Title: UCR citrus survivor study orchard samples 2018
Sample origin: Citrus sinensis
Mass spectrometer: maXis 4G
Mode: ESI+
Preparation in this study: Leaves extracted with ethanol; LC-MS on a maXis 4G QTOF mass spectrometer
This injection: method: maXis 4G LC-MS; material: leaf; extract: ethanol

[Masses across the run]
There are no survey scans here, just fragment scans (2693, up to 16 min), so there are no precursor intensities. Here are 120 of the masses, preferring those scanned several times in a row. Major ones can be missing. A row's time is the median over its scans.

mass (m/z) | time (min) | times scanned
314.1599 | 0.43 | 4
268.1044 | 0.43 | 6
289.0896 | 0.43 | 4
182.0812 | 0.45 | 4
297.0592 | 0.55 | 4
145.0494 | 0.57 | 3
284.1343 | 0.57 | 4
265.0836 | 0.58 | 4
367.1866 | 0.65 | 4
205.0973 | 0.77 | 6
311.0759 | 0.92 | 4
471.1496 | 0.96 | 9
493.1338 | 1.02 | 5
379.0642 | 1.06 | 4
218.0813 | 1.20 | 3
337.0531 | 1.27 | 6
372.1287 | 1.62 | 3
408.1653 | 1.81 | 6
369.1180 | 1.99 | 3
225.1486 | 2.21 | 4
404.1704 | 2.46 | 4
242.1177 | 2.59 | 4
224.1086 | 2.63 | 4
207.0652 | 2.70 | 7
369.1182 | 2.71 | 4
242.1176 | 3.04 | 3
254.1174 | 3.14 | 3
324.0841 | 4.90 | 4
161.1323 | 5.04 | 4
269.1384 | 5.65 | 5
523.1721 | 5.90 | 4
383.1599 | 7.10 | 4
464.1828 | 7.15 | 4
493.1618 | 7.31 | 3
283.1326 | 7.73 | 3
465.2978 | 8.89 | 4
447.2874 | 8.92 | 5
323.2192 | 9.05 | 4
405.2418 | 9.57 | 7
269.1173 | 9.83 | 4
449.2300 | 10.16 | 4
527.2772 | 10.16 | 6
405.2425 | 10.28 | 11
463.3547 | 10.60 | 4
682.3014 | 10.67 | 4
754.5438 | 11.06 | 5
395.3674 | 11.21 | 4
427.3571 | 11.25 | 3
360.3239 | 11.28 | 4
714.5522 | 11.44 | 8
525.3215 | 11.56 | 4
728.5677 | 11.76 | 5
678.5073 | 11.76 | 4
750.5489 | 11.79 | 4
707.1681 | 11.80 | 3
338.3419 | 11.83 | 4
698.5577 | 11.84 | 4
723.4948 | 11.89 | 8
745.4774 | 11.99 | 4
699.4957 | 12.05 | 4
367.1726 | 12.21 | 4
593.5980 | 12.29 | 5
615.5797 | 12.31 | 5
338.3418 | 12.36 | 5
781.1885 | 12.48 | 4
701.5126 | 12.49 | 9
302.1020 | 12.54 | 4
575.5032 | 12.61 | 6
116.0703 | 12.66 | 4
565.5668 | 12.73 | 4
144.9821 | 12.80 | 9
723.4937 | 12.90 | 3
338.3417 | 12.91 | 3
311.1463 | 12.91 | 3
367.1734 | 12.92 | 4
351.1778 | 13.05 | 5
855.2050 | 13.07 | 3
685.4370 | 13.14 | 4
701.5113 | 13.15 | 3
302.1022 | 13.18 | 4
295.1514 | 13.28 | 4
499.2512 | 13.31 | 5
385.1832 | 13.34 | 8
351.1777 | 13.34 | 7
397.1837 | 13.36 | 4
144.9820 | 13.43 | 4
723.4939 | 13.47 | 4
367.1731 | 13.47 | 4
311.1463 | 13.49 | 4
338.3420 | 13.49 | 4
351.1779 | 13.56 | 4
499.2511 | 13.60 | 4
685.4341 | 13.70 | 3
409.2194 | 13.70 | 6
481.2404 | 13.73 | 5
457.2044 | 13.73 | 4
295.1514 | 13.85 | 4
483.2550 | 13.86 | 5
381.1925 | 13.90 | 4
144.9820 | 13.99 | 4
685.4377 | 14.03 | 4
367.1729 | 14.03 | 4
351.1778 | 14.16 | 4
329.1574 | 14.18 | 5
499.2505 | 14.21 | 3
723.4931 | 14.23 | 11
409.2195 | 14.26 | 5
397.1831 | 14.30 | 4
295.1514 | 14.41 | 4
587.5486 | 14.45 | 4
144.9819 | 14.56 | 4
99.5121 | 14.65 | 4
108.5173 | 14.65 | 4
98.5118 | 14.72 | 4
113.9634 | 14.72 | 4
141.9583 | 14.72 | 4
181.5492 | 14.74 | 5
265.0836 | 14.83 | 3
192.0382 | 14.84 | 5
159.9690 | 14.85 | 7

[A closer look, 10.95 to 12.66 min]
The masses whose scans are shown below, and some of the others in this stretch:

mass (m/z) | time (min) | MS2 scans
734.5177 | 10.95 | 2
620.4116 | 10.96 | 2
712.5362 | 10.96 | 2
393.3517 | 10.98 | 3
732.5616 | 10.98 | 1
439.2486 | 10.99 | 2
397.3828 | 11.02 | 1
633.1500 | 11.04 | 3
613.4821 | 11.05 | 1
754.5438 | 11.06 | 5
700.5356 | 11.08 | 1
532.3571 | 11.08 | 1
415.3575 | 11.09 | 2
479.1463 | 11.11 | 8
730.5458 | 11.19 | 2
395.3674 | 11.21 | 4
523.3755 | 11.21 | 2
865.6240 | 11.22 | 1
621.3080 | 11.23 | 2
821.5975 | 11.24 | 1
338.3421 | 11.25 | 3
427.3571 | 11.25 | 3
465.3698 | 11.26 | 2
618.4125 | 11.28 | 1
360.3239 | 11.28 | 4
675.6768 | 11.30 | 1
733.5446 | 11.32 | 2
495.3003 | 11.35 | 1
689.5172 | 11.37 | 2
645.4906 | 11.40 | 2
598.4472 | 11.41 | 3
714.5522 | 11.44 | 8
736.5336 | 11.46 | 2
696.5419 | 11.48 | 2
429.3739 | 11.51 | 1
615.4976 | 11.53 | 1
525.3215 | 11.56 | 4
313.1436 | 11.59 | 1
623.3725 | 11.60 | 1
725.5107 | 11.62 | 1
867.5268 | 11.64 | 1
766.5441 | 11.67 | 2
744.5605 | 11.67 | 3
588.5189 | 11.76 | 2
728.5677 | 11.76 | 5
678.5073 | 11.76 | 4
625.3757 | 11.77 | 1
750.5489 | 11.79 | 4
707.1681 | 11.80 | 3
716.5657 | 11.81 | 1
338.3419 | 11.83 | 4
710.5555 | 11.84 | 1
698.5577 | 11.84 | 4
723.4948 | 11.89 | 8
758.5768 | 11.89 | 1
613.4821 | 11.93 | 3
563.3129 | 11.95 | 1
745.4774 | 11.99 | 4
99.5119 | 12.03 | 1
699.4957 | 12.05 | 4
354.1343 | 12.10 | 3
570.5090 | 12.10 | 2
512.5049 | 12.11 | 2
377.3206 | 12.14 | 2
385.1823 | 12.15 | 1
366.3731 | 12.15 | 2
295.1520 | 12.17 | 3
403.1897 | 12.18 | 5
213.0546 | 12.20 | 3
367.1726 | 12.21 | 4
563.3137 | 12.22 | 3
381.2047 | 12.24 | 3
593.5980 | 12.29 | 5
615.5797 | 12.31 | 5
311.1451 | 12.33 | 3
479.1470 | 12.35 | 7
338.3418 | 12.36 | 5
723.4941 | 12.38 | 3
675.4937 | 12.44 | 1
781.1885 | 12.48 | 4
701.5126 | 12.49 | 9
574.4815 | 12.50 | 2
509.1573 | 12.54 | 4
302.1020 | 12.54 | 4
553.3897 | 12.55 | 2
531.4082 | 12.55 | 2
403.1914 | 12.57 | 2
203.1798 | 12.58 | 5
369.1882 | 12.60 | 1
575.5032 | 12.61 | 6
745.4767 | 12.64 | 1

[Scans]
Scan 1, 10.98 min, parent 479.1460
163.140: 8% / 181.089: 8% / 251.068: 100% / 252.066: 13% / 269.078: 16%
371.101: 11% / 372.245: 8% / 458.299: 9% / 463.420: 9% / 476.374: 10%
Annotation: Best ion formula, uncertain: C28H24NaO6+. This scan alone may not settle the call. Confidence 0.90.
Peak assignments: m/z 269.078 C14H14NaO4+; m/z 251.068 C14H12NaO3+

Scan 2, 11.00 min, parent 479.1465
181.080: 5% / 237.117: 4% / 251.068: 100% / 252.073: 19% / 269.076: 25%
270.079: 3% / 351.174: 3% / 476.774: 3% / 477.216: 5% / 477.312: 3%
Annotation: Best ion formula, uncertain: C28H24NaO6+. This scan alone may not settle the call. Confidence 0.90.
Peak assignments: m/z 251.068 C14H12NaO3+

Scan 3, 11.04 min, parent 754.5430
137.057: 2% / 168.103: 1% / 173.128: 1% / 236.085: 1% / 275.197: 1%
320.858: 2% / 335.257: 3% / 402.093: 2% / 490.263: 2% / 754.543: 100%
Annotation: Best ion formula, uncertain: C40H77NNaO10+. This scan alone may not settle the call.

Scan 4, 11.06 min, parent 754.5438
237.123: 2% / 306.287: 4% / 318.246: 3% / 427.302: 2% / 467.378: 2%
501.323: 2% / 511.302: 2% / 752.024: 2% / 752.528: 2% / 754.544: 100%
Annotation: Best ion formula, uncertain: C40H77NNaO10+. This scan alone may not settle the call.

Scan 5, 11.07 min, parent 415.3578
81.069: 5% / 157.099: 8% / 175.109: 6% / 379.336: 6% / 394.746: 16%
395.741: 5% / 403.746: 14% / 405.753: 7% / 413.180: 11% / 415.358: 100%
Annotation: Composition C28H47O2+; not identified further. This scan alone may not settle the call.

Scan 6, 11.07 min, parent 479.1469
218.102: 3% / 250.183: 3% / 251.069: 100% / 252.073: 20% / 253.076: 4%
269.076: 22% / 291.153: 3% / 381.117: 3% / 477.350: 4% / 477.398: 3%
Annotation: Best ion formula, uncertain: C28H24NaO6+. This scan alone may not settle the call. Confidence 0.86.
Peak assignments: m/z 251.069 C14H12NaO3+

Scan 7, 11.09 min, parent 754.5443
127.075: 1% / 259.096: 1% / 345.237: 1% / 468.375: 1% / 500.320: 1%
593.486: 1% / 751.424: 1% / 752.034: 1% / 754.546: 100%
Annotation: A weak lead: HexCer 34:1;O4, C40H77NO10, [M+Na]+. This scan alone may not settle the call. Confidence 0.68.
Peak assignments: m/z 754.546 precursor; m/z 259.096 C15H15O4+; m/z 127.075 C7H11O2+

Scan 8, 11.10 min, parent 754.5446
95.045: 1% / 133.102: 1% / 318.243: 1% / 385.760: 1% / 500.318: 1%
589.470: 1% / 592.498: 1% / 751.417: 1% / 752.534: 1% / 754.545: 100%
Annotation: Best ion formula, uncertain: C40H77NNaO10+. This scan alone may not settle the call.

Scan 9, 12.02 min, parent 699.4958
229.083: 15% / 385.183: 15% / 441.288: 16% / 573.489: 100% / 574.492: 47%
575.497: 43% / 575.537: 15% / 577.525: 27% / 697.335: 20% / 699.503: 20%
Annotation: Likely formula C39H71O8P ([M+H]+, ion C39H72O8P+). Confidence 0.76. Class: Glycerophospholipids.
Ranked candidates for C39H71O8P [M+H]+: CCC=CCC=CCC=CCCCCCCCCCC(=O)OC(COC(=O)CCCCCCCCCCCCC)COP(=O)(O)OCC, p=0.14; CCCCC=CCC=CCCCCCCCC(=O)OC(COC(=O)CCCCCCCC=CCCCCCCC)COP(=O)(O)OCC, p=0.13; CCCCCC=CCC=CCCCCCCCC(=O)OC(COC(=O)CCCCCCCC=CCCCCCC)COP(=O)(O)OCC, p=0.11; CCC=CCC=CCC=CCCCCCCCC(=O)OC(COC(=O)CCCCCCCCCCCCCCC)COP(=O)(O)OCC, p=0.09; CCCC=CCCCCCCCC(=O)OCC(COP(=O)(O)OCC)OC(=O)CCCCCCCCCC=CCC=CCCCCCC, p=0.08; not listed, p=0.45
Peak assignments: m/z 699.503 precursor; m/z 575.537 C38H71O3+; m/z 573.489 C37H65O4+; m/z 229.083 C7H18O6P+

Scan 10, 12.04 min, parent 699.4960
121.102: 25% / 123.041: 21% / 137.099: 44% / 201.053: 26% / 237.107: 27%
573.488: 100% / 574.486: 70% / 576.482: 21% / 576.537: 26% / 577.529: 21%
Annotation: Best ion formula, uncertain: C39H72O8P+. This scan alone may not settle the call.

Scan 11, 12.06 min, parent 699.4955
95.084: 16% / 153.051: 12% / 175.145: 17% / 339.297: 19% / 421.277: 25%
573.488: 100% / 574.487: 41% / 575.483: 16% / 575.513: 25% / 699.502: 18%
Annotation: [M+H]+ of C39H71O8P; probably CCC=CCC=CCC=CCCCCCCCC(=O)OC(COC(=O)CCCCCCCCCCCCCCC)COP(=O)(O)OCC or a near isomer. Confidence 0.75. Class: Glycerophospholipids.
Ranked candidates for C39H71O8P [M+H]+: CCC=CCC=CCC=CCCCCCCCC(=O)OC(COC(=O)CCCCCCCCCCCCCCC)COP(=O)(O)OCC, p=0.14; CCCC=CCCCCCCCC(=O)OCC(COP(=O)(O)OCC)OC(=O)CCCCCCCCCC=CCC=CCCCCCC, p=0.10; CCCCC=CCCCCCCCC(=O)OCC(COP(=O)(O)OCC)OC(=O)CCCCCCCCCC=CCC=CCCCCC, p=0.07; CCCCC=CCC=CCCCCCCCC(=O)OC(COC(=O)CCCCCCCC=CCCCCCCC)COP(=O)(O)OCC, p=0.07; CCCCCC=CCC=CCCCCCCCC(=O)OC(COC(=O)CCCCCCCC=CCCCCCC)COP(=O)(O)OCC, p=0.05; not listed, p=0.57
Peak assignments: m/z 699.502 precursor; m/z 573.488 C37H65O4+; m/z 95.084 C7H11+

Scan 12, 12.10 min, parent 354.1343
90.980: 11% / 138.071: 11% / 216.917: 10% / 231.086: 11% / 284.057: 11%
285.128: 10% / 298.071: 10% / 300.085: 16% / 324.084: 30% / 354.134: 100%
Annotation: Best ion formula, uncertain: C20H20NO5+. This scan alone may not settle the call.

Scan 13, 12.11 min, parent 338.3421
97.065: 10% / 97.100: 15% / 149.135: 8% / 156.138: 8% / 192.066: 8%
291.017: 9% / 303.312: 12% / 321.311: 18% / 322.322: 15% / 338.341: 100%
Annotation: Best ion formula, uncertain: C22H44NO+.

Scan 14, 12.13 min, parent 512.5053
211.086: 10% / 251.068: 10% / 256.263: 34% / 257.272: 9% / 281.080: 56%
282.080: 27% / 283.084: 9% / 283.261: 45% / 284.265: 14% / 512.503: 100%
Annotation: Best ion formula, uncertain: C32H66NO3+. This scan alone may not settle the call.

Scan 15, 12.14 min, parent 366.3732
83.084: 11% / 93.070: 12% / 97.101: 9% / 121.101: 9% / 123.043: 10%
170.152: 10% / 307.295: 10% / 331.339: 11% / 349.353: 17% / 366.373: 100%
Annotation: Best ion formula, uncertain: C24H48NO+. This scan alone may not settle the call.

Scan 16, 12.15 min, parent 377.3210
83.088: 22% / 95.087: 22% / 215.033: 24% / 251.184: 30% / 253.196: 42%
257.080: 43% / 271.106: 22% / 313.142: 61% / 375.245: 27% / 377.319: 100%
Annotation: Best ion formula, uncertain: C28H41+. This scan alone may not settle the call. Some main peaks are unassigned, so the spectrum may be mixed.

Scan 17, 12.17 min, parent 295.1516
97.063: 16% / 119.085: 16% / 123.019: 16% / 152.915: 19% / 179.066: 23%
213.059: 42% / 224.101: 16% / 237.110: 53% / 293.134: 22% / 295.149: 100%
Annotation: By mass alone: 119.085 C9H11+. Formula: undetermined. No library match.

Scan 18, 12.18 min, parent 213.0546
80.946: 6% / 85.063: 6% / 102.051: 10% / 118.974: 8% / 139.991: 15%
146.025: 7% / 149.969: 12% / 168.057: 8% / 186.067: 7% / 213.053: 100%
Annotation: Best ion formula, uncertain: C13H9O3+. This scan alone may not settle the call.

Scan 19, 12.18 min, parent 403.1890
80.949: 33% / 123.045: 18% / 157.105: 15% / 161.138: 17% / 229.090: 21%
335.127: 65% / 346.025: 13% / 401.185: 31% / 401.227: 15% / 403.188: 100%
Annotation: Best ion formula, uncertain: C24H28NaO4+. This scan alone may not settle the call.

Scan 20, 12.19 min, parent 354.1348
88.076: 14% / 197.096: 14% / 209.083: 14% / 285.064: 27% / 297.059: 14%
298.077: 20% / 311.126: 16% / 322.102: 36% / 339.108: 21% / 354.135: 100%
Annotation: Best ion formula, uncertain: C20H20NO5+. This scan alone may not settle the call.

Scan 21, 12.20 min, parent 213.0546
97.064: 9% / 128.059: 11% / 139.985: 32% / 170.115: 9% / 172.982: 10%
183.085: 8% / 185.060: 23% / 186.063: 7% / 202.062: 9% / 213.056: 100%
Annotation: Best ion formula, uncertain: C13H9O3+. This scan alone may not settle the call.

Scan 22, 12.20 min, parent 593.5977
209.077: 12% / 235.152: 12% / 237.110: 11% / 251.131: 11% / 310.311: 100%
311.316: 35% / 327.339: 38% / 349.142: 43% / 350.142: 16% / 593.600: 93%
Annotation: Best ion formula, uncertain: C38H77N2O2+.

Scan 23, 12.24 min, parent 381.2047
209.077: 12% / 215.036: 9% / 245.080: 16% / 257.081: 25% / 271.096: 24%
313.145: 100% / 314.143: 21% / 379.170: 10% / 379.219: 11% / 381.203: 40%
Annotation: Best ion formula, uncertain: C22H30NaO4+. This scan alone may not settle the call.

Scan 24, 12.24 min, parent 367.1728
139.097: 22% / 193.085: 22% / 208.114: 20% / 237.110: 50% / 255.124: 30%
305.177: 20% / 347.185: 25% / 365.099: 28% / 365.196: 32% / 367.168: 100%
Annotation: By mass alone: 139.097 C6H11N4+. Formula: undetermined. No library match.

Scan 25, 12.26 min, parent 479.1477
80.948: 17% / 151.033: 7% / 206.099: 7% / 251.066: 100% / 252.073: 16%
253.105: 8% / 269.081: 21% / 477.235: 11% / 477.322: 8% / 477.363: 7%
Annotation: Best ion formula, uncertain: C28H24NaO6+. This scan alone may not settle the call.

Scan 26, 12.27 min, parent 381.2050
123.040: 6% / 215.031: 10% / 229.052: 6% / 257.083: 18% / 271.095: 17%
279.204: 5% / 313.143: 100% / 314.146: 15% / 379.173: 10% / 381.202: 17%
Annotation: Best ion formula, uncertain: C22H30NaO4+. This scan alone may not settle the call.

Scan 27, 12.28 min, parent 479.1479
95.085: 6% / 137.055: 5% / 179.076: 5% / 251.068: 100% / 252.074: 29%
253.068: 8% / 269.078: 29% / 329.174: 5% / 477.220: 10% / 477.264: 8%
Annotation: Best ion formula, uncertain: C28H24NaO6+. This scan alone may not settle the call. Confidence 0.63.
Peak assignments: m/z 269.078 C14H14NaO4+; m/z 253.068 C10H14NaO6+; m/z 251.068 C14H12NaO3+; m/z 95.085 C7H11+

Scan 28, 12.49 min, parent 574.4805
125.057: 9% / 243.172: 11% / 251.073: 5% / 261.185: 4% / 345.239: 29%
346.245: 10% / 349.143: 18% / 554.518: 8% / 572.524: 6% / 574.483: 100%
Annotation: Best ion formula, uncertain: C36H64NO4+. This scan alone may not settle the call.

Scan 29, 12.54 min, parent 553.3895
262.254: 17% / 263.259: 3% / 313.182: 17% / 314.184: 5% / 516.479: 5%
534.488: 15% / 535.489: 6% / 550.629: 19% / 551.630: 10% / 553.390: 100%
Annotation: Composition C30H58NaO5S+; not identified further. This ion alone may not settle the call.

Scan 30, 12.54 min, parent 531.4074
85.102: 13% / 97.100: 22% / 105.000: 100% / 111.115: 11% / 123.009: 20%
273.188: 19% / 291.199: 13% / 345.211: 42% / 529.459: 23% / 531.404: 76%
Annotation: [M+H]+ of C30H58O5S; probably CCCCCCCCCCCCOC(=O)CCSCCC(=O)OCCCCCCC(O)CCCCC or a near isomer. Confidence 0.75.
Ranked candidates for C30H58O5S [M+H]+: CCCCCCCCCCCCOC(=O)CCSCCC(=O)OCCCCCCC(O)CCCCC, p=0.14; Didodecyl 3,3'-sulphinylbispropionate, CCCCCCCCCCCCOC(=O)CC[S+]([O-])CCC(=O)OCCCCCCCCCCCC, p=0.14; not listed, p=0.72
Peak assignments: m/z 531.404 precursor; m/z 291.199 C15H31O3S+; m/z 273.188 C15H29O2S+; m/z 105.000 C3H5O2S+; m/z 97.100 C7H13+; m/z 85.102 C6H13+

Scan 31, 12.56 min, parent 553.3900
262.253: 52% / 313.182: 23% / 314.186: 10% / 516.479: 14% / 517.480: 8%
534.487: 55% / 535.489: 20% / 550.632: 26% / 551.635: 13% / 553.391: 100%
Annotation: Appears at about the same time as scan 30, and together they fit one molecule, C30H58O5S, as [M+H]+ there and [M+Na]+ here. So this ion is probably C30H58NaO5S+.

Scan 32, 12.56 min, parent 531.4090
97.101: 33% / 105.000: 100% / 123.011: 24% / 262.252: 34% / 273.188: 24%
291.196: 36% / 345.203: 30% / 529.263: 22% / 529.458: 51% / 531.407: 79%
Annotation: Best ion formula, uncertain: C30H59O5S+. Confidence 0.74. Class: Carboxylic acids and derivatives.
Ranked candidates for C30H58O5S [M+H]+: Didodecyl 3,3'-sulphinylbispropionate, CCCCCCCCCCCCOC(=O)CC[S+]([O-])CCC(=O)OCCCCCCCCCCCC, p=0.19; CCCCCCCCCCCCOC(=O)CCSCCC(=O)OCCCCCCC(O)CCCCC, p=0.04; not listed, p=0.77
Peak assignments: m/z 531.407 precursor; m/z 291.196 C18H27O3+; m/z 273.188 C15H29O2S+; m/z 123.011 C3H7O3S+; m/z 105.000 C3H5O2S+; m/z 97.101 C7H13+

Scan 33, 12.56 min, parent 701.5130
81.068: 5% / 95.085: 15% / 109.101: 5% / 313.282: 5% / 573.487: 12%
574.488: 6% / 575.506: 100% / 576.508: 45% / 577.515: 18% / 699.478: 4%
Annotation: Composition C39H74O8P+; not identified further. This scan alone may not settle the call.

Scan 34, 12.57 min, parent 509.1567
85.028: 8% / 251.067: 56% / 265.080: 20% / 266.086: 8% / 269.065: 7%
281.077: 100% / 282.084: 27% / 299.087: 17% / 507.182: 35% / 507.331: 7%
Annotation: Reads as metal adduct ion. Confidence 0.55.

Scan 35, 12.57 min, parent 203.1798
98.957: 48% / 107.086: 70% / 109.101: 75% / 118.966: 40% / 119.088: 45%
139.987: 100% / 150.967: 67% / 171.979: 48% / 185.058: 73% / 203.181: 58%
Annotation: By mass alone: 109.101 C8H13+. Formula: undetermined. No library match.

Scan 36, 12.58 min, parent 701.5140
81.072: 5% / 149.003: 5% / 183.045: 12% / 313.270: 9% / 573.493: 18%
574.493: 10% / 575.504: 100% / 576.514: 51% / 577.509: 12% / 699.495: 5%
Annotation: Likely formula C39H73O8P ([M+H]+, ion C39H74O8P+). Confidence 0.79. Class: Glycerophospholipids. This scan alone may not settle the call.
Ranked candidates for C39H73O8P [M+H]+: 1-palmitoyl-2-linoleoyl-glycero-3-phosphoethanol, CCCCCC=CCC=CCCCCCCCC(=O)OC(COC(=O)CCCCCCCCCCCCCCC)COP(=O)(O)OCC, p=0.12; CCCCCCCC=CCCCCCCCC(=O)OCC(COP(=O)(O)OCC)OC(=O)CCCCCCCC=CCCCCCCC, p=0.05; CCCCCCC=CCCCCCCCC(=O)OCC(COP(=O)(O)OCC)OC(=O)CCCCCCCC=CCCCCCCCC, p=0.04; CCCCCC=CCCCCCCCC(=O)OCC(COP(=O)(O)OCC)OC(=O)CCCCCCCC=CCCCCCCCCC, p=0.04; CCCCC=CCC=CCCCCCCCC(=O)OC(COC(=O)CCCCCCCCCCCCCCCC)COP(=O)(O)OCC, p=0.03; not listed, p=0.72
Peak assignments: m/z 575.504 C37H67O4+

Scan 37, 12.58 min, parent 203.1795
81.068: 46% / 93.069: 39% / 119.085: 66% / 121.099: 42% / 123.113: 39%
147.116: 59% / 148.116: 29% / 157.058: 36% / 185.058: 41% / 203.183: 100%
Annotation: Neutral losses: C4H8 to 147.116. By mass alone: 119.085 C9H11+, 93.069 C7H9+. Formula: undetermined. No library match.

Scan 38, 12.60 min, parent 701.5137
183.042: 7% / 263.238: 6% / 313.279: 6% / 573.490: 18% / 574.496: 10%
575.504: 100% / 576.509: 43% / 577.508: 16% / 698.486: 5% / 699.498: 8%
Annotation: Tentatively 1-palmitoyl-2-linoleoyl-glycero-3-phosphoethanol, CCCCCC=CCC=CCCCCCCCC(=O)OC(COC(=O)CCCCCCCCCCCCCCC)COP(=O)(O)OCC or a related isomer (C39H73O8P, [M+H]+). Confidence 0.54. Class: Glycerophospholipids.
Peak assignments: m/z 575.504 C37H67O4+; m/z 183.042 C5H12O5P+

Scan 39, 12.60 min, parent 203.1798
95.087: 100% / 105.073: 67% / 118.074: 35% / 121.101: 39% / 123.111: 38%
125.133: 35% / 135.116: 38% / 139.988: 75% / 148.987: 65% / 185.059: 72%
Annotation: Neutral losses: C5H8 to 135.116, C6H6 to 125.133. By mass alone: 135.116 C10H15+, 125.133 C9H17+, 121.101 C9H13+. Formula: undetermined. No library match.

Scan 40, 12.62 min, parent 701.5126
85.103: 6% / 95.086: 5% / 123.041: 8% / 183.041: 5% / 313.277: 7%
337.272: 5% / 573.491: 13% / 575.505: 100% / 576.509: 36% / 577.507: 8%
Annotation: Tentatively 1-palmitoyl-2-linoleoyl-glycero-3-phosphoethanol, CCCCCC=CCC=CCCCCCCCC(=O)OC(COC(=O)CCCCCCCCCCCCCCC)COP(=O)(O)OCC or a related isomer (C39H73O8P, [M+H]+). Confidence 0.53. Class: Glycerophospholipids.
Peak assignments: m/z 575.505 C37H67O4+; m/z 337.272 C21H37O3+; m/z 183.041 C5H12O5P+; m/z 95.086 C7H11+

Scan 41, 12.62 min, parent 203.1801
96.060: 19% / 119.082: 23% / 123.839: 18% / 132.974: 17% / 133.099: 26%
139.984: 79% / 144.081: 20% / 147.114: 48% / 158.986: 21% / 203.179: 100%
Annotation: Best ion formula, uncertain: C15H23+. This scan alone may not settle the call. Some main peaks are unassigned, so the spectrum may be mixed.

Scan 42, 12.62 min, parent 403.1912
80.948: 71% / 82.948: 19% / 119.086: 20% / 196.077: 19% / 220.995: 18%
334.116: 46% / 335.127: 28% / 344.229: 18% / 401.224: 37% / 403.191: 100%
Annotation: Neutral losses: C5H8 to 335.127. By mass alone: 119.086 C9H11+. Formula: undetermined. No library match.

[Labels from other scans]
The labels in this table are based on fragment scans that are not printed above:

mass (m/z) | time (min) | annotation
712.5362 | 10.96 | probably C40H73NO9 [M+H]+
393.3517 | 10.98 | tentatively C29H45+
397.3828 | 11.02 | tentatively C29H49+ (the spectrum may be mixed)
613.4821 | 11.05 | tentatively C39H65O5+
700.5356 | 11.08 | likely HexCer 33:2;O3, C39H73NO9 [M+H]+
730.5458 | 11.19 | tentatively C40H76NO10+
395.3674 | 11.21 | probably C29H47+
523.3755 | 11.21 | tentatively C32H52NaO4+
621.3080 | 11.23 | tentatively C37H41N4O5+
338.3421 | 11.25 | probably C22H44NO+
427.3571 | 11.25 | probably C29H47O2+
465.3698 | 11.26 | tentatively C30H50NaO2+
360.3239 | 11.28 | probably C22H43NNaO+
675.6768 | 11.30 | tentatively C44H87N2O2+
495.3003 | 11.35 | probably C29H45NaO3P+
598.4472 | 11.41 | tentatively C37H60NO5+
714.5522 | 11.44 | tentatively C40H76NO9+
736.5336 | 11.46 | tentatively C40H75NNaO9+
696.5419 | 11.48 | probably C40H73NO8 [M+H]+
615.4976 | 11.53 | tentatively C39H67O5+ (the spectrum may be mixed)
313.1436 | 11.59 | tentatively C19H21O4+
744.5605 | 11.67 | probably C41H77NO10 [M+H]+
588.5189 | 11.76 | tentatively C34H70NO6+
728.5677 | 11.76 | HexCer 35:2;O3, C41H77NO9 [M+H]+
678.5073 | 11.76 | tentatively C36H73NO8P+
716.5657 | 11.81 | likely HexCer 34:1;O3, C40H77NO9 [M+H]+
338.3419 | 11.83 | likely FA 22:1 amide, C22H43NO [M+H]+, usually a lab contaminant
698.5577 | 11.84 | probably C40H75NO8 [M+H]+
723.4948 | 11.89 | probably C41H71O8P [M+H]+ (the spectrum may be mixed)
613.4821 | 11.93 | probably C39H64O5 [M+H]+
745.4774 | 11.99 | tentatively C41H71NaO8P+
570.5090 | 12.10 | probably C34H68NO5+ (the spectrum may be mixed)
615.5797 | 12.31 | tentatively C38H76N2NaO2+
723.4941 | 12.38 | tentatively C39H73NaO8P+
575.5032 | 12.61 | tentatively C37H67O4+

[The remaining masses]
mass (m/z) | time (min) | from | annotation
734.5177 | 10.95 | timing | probably [M+Na]+ of the molecule that gives 712.5362 (C40H73NO9)
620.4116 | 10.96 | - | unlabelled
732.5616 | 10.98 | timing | probably [M+H]+ of the molecule that gives 754.5438 (tentatively HexCer 34:1;O4)
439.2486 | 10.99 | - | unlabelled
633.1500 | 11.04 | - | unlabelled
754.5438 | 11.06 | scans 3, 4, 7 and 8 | tentatively HexCer 34:1;O4, C40H77NO10 [M+Na]+
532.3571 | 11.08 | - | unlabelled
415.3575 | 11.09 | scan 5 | probably C28H47O2+
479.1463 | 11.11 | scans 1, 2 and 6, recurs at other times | tentatively C28H24NaO6+ (perhaps background, or a peak's tail)
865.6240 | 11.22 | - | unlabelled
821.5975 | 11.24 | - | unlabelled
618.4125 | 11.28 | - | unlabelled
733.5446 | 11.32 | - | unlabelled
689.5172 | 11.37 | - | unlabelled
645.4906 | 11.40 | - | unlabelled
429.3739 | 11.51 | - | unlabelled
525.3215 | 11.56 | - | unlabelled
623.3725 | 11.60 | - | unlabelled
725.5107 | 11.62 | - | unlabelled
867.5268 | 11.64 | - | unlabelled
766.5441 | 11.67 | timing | probably [M+Na]+ of the molecule that gives 744.5605 (C41H77NO10)
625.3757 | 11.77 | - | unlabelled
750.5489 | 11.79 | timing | probably [M+Na]+ of the molecule that gives 728.5677 (HexCer 35:2;O3)
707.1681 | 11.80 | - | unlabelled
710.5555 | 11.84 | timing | probably [M+H-H2O]+ of the molecule that gives 728.5677 (HexCer 35:2;O3)
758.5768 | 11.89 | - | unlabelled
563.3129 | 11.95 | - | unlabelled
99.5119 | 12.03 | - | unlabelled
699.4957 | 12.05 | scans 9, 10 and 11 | likely CCC=CCC=CCC=CCCCCCCCC(=O)OC(COC(=O)CCCCCCCCCCCCCCC)COP(=O)(O)OCC or an isomer, C39H71O8P [M+H]+
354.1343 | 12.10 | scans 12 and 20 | tentatively C20H20NO5+
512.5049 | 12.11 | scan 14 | tentatively C32H66NO3+
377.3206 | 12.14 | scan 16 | tentatively C28H41+ (the spectrum may be mixed)
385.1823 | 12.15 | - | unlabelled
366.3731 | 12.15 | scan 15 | tentatively C24H48NO+
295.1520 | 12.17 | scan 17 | unlabelled
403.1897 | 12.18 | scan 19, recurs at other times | tentatively C24H28NaO4+ (perhaps background, or a peak's tail)
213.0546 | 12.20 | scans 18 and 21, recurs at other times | tentatively C13H9O3+ (perhaps background, or a peak's tail)
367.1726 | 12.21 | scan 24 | unlabelled
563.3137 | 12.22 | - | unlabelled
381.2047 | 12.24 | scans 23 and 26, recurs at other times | tentatively C22H30NaO4+ (perhaps background, or a peak's tail)
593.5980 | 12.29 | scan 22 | tentatively C38H77N2O2+
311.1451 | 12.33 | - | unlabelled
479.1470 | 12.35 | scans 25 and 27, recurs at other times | tentatively C28H24NaO6+ (perhaps background, or a peak's tail)
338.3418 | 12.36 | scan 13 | tentatively C22H44NO+
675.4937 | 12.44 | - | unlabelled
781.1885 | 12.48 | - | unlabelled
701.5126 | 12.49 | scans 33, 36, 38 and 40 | tentatively 1-palmitoyl-2-linoleoyl-glycero-3-phosphoethanol or an isomer, C39H73O8P [M+H]+
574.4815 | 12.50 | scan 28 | tentatively C36H64NO4+
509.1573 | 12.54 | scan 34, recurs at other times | probably a metal adduct ion (perhaps background, or a peak's tail)
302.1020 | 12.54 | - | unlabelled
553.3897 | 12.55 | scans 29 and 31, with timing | probably [M+Na]+ of the molecule that gives 531.4082 (likely CCCCCCCCCCCCOC(=O)CCSCCC(=O)OCCCCCCC(O)CCCCC or an isomer), usually a lab contaminant
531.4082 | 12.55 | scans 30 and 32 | likely CCCCCCCCCCCCOC(=O)CCSCCC(=O)OCCCCCCC(O)CCCCC or an isomer, C30H58O5S [M+H]+, usually a lab contaminant
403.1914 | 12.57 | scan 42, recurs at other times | unlabelled (perhaps background, or a peak's tail)
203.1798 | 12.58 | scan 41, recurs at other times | tentatively C15H23+ (the spectrum may be mixed) (perhaps background, or a peak's tail)
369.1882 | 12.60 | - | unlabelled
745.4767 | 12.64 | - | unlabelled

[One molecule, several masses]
- At 10.96 min, 2 masses probably come from one molecule, C40H73NO9: 712.5362 [M+H]+ and 734.5177 [M+Na]+.
- At 11.06 min, 2 masses probably come from one molecule, tentatively HexCer 34:1;O4 (C40H77NO10): 754.5438 [M+Na]+ and 732.5616 [M+H]+.
- At 11.67 min, 2 masses probably come from one molecule, C41H77NO10: 744.5605 [M+H]+ and 766.5441 [M+Na]+.
- At 11.76 min, 3 masses probably come from one molecule, HexCer 35:2;O3 (C41H77NO9): 728.5677 [M+H]+, 750.5489 [M+Na]+ and 710.5555 [M+H-H2O]+.
- At 12.55 min, 2 masses probably come from one molecule, likely CCCCCCCCCCCCOC(=O)CCSCCC(=O)OCCCCCCC(O)CCCCC or an isomer (C30H58O5S), usually a lab contaminant: 531.4082 [M+H]+ and 553.3897 [M+Na]+.